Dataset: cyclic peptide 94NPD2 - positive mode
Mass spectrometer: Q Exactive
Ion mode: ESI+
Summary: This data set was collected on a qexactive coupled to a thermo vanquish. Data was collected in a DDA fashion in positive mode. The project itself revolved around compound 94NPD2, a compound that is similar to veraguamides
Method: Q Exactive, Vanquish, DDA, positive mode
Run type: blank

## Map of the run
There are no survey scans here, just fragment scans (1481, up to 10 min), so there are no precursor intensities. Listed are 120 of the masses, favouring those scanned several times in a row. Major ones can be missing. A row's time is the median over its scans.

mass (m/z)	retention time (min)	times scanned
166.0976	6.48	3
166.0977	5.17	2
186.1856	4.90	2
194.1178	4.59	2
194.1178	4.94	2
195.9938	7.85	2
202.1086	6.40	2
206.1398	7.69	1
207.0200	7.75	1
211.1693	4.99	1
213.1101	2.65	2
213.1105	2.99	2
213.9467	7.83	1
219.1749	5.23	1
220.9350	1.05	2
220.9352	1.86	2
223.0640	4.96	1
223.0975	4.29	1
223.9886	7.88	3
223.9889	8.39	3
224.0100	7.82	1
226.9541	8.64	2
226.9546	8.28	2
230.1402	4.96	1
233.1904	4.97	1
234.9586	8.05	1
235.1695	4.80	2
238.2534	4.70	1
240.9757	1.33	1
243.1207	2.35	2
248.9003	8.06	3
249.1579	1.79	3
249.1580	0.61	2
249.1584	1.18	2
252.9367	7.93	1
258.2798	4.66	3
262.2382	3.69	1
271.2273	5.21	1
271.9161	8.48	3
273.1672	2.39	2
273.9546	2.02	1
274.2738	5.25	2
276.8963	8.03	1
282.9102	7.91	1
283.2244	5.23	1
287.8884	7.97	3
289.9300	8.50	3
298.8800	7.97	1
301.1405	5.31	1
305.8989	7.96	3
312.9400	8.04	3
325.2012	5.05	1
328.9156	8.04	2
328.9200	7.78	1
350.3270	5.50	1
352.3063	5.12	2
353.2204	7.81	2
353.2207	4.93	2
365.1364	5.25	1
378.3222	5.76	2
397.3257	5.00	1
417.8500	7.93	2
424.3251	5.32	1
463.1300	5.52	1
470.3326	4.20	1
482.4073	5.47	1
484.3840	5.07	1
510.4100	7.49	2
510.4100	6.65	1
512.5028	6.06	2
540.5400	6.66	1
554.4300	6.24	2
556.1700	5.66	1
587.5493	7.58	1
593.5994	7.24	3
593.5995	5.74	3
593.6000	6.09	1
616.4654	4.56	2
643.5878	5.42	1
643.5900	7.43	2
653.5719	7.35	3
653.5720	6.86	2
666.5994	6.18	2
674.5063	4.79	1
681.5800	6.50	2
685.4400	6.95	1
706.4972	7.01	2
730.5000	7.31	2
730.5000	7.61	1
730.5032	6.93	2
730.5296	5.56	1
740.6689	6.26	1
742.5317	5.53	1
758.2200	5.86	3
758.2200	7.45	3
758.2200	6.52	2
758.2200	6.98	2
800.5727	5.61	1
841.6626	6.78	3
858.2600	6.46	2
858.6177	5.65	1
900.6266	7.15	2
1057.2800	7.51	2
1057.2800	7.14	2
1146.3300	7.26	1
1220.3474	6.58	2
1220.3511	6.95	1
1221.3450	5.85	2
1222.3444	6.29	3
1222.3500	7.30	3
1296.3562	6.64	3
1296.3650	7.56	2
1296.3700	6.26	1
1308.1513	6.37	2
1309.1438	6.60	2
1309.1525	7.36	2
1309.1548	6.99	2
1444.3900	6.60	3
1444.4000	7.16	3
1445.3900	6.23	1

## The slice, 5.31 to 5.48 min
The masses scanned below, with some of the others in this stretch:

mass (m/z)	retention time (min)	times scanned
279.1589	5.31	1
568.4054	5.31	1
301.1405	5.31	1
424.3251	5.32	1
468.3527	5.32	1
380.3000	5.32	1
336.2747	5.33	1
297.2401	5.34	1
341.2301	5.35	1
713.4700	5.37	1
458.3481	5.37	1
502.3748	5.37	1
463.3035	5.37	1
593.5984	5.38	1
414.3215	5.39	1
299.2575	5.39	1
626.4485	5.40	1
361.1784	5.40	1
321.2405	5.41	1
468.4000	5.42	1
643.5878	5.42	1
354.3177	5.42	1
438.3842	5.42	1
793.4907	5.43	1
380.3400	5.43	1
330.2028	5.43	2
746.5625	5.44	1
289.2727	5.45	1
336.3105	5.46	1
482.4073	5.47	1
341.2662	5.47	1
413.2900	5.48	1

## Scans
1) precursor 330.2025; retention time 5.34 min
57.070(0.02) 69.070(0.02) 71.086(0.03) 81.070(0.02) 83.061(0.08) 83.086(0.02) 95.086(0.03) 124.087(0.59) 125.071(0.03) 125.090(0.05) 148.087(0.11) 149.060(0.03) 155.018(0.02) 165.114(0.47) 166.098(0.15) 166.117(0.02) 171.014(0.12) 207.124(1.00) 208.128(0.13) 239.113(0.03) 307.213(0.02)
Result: Ranked ion formulas (unconfirmed): C15H28N3O5+, score 0.16. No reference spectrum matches.

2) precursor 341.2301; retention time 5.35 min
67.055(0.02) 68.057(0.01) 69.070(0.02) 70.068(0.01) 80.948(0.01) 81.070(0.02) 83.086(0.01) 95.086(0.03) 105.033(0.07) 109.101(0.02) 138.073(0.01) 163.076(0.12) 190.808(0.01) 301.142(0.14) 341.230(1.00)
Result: The ion is C17H34NaO5+. This ion alone may not settle the call.

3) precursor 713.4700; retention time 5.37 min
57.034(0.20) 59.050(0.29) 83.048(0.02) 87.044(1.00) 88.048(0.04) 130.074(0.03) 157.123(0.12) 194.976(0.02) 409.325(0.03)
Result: Small ions: 87.044 C4H7O2+, 59.050 C3H7O+, 57.034 C3H5O+. No formula scored well. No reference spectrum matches.

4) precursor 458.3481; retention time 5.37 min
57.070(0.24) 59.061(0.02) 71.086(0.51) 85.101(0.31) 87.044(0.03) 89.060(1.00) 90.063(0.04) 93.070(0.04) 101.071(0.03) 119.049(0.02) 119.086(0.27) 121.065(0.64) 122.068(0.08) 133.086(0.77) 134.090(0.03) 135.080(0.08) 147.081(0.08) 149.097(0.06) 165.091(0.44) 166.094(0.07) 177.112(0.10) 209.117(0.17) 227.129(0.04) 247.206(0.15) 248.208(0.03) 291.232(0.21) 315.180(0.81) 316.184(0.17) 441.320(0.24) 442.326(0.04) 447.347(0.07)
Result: Neutral losses: NH3 to 441.320. C25H48NO6+; most likely C25H44O6 as [M+NH4]+. No structure assigned.
Ranked candidates for C25H44O6 [M+NH4]+: 0.28 CCCCCCC(C)(C)c1ccc(OCCOCCOCCOCCOCCO)cc1 | 0.14 CCCCCCCCCc1ccc(OCCOCCOCCOCCOCCO)cc1 | 0.58 other

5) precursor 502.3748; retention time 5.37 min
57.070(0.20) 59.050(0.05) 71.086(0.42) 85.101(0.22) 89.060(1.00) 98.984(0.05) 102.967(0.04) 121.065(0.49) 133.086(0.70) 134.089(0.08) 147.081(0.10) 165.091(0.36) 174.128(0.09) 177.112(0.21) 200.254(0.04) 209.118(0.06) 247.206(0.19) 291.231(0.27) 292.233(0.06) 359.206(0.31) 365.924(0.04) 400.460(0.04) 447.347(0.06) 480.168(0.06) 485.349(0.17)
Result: Neutral losses: NH3 to 485.349. C27H52NO7+; most likely C27H48O7 as [M+NH4]+. No structure assigned.
Ranked candidates for C27H48O7 [M+NH4]+: 0.21 CCCCCCC(C)(C)c1ccc(OCCOCCOCCOCCOCCOCCO)cc1 | 0.14 CCCCCCCCCc1ccc(OCCOCCOCCOCCOCCOCCO)cc1 | 0.65 other

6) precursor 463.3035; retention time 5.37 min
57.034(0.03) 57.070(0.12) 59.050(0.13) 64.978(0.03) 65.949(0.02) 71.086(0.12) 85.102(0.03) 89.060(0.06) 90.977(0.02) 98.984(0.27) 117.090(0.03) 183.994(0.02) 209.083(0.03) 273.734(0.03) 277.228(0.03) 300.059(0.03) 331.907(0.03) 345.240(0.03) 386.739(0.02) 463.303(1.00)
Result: Comes out with scan 4, and together they fit one molecule, C25H44O6, as [M+NH4]+ there and [M+Na]+ here. [M+Na]+ of C25H44O6; a weak lead is CCCCCCCCCc1ccc(OCCOCCOCCOCCOCCO)cc1 or something close to it. Likely class: Benzene and substituted derivatives. This ion alone may not settle the call.

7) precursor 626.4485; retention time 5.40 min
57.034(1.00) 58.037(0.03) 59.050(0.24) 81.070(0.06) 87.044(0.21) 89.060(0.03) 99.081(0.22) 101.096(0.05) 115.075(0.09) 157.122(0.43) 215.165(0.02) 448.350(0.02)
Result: C31H64NO11+; most likely C31H60O11 as [M+NH4]+. No structure assigned.

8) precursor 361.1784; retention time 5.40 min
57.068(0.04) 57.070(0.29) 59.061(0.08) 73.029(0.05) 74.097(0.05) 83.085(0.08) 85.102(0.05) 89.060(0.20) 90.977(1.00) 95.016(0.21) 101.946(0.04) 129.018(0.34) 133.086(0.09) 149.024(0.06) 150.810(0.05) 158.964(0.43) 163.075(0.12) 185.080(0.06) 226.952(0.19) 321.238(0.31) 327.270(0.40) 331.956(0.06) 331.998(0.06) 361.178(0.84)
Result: Small ions: 89.060 C4H9O2+, 83.085 C6H11+, 73.029 C3H5O2+, 59.061 C2H7N2+, 57.070 C4H9+. Possible markers: 89.060 (polyethylene glycol unit). No formula scored well. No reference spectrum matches.

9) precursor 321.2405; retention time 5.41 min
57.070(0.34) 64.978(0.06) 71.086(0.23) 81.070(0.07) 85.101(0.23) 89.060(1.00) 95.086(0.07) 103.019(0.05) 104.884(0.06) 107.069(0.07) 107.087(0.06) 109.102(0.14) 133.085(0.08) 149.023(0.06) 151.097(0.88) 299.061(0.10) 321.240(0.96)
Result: C18H34NaO3+; most likely C18H34O3 as [M+Na]+. No structure assigned. Likely class: Fatty Acyls. This ion alone may not settle the call.

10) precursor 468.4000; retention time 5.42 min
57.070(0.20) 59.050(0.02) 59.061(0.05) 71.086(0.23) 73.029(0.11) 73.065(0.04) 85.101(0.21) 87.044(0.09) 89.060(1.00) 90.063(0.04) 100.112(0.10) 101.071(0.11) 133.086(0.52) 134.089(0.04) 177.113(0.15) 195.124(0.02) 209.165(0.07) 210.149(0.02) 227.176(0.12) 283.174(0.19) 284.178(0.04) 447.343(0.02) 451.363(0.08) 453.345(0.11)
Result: Small ions: 89.060 C4H9O2+, 85.101 C6H13+, 73.029 C3H5O2+, 71.086 C5H11+, 57.070 C4H9+. Possible markers: 89.060 (polyethylene glycol unit). No formula scored well. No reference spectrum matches.

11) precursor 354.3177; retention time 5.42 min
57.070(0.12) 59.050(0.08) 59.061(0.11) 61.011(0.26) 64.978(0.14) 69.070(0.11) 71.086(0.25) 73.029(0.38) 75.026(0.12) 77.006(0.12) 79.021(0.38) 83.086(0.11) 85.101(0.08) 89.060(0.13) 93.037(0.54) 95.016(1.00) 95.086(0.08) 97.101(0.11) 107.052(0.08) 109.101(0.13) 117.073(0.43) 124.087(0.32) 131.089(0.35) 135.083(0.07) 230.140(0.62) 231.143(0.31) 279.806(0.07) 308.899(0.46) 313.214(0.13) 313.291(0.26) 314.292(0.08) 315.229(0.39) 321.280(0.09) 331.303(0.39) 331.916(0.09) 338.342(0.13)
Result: Small ions: 89.060 C4H9O2+, 73.029 C3H5O2+, 71.086 C5H11+, 69.070 C5H9+, 57.070 C4H9+. No formula scored well. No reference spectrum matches.

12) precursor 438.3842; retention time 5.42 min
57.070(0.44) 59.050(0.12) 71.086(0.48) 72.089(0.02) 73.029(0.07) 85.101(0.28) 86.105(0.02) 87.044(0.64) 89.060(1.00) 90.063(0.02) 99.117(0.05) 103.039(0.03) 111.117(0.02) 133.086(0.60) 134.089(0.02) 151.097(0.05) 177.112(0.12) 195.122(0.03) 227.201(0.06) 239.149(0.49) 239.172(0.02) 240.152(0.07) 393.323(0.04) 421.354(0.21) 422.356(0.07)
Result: Neutral losses: NH3 to 421.354. C23H52NO6+; most likely C23H48O6 as [M+NH4]+. No structure assigned. Likely class: Organooxygen compounds. This scan alone may not settle the call.
Ranked candidates for C23H48O6 [M+NH4]+: 0.29 2-[2-[2-[2-(2-tridecoxyethoxy)ethoxy]ethoxy]ethoxy]ethanol, CCCCCCCCCCCCCOCCOCCOCCOCCOCCO | 0.71 other

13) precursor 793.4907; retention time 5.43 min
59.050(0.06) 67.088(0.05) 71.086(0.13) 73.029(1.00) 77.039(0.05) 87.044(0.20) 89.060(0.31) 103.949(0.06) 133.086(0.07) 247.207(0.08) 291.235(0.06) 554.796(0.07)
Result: Small ions: 89.060 C4H9O2+, 87.044 C4H7O2+, 73.029 C3H5O2+, 71.086 C5H11+, 59.050 C3H7O+. Possible markers: 89.060 (polyethylene glycol unit). No formula scored well. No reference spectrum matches.

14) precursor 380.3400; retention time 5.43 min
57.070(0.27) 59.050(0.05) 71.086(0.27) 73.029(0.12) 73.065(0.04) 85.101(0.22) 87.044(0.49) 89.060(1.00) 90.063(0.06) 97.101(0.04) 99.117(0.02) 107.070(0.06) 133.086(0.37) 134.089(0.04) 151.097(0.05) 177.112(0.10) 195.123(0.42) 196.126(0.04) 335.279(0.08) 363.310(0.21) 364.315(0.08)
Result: Neutral losses: NH3 to 363.310. Small ions: 89.060 C4H9O2+, 87.044 C4H7O2+, 85.101 C6H13+, 71.086 C5H11+, 57.070 C4H9+. Possible markers: 89.060 (polyethylene glycol unit). No formula scored well. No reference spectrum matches.

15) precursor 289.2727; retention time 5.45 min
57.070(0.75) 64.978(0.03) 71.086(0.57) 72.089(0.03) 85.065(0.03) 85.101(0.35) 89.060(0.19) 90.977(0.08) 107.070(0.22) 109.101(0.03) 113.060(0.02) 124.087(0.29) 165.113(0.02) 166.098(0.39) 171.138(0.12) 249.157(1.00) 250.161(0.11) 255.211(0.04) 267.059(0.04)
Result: Ion formula probably C17H37O3+. This ion alone may not settle the call.

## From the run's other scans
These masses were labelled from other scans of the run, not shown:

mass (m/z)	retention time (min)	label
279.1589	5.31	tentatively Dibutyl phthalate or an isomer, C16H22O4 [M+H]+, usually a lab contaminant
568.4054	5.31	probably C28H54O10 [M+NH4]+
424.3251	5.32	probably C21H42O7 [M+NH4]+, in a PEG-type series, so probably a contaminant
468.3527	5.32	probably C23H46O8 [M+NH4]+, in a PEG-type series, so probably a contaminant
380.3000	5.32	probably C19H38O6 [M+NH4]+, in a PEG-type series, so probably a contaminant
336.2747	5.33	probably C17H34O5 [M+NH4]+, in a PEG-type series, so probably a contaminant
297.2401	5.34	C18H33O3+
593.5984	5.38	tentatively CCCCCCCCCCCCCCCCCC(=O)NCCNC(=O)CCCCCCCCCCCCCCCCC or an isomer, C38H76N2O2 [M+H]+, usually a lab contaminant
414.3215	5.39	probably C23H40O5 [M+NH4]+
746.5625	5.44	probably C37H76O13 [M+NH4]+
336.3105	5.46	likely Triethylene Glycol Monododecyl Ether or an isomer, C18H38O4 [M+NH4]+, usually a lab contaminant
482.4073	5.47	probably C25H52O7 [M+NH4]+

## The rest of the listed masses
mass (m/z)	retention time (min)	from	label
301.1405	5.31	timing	probably [M+Na]+ of the molecule that gives 279.1589 (tentatively Dibutyl phthalate or an isomer), usually a lab contaminant
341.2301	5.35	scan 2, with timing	probably [M+Na]+ of the molecule that gives 336.2747 (C17H34O5), in a PEG-type series, so probably a contaminant
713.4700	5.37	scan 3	unknown
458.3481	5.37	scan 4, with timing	probably [M+NH4]+ of the molecule that gives 463.3035 (tentatively CCCCCCCCCc1ccc(OCCOCCOCCOCCOCCO)cc1 or an isomer), usually a lab contaminant
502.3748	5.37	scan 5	probably C27H48O7 [M+NH4]+
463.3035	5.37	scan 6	tentatively CCCCCCCCCc1ccc(OCCOCCOCCOCCOCCO)cc1 or an isomer, C25H44O6 [M+Na]+, usually a lab contaminant
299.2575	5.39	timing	probably [M+H]+ of the molecule that gives 321.2405 (C18H34O3)
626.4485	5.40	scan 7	probably C31H60O11 [M+NH4]+
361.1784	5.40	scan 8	unknown
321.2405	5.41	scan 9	probably C18H34O3 [M+Na]+
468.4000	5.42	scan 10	unknown
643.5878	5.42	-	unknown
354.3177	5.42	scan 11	unknown
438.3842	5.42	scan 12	probably C23H48O6 [M+NH4]+
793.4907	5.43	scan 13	unknown
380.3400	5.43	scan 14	unknown
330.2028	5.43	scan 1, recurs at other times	unknown (perhaps background, or a peak's tail)
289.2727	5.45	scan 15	tentatively C17H37O3+
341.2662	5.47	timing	probably [M+Na]+ of the molecule that gives 336.3105 (likely Triethylene Glycol Monododecyl Ether or an isomer), usually a lab contaminant
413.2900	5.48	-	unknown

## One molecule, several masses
- At 5.31 min, 2 masses probably come from one molecule, tentatively Dibutyl phthalate or an isomer (C16H22O4), usually a lab contaminant: 279.1589 [M+H]+ and 301.1405 [M+Na]+.
- At 5.33 min, 2 masses probably come from one molecule, C17H34O5, in a PEG-type series, so probably a contaminant: 336.2747 [M+NH4]+ and 341.2301 [M+Na]+.
- At 5.37 min, 2 masses probably come from one molecule, tentatively CCCCCCCCCc1ccc(OCCOCCOCCOCCOCCO)cc1 or an isomer (C25H44O6), usually a lab contaminant: 463.3035 [M+Na]+ and 458.3481 [M+NH4]+.
- At 5.41 min, 2 masses probably come from one molecule, C18H34O3: 321.2405 [M+Na]+ and 299.2575 [M+H]+.
- At 5.46 min, 2 masses probably come from one molecule, likely Triethylene Glycol Monododecyl Ether or an isomer (C18H38O4), usually a lab contaminant: 336.3105 [M+NH4]+ and 341.2662 [M+Na]+.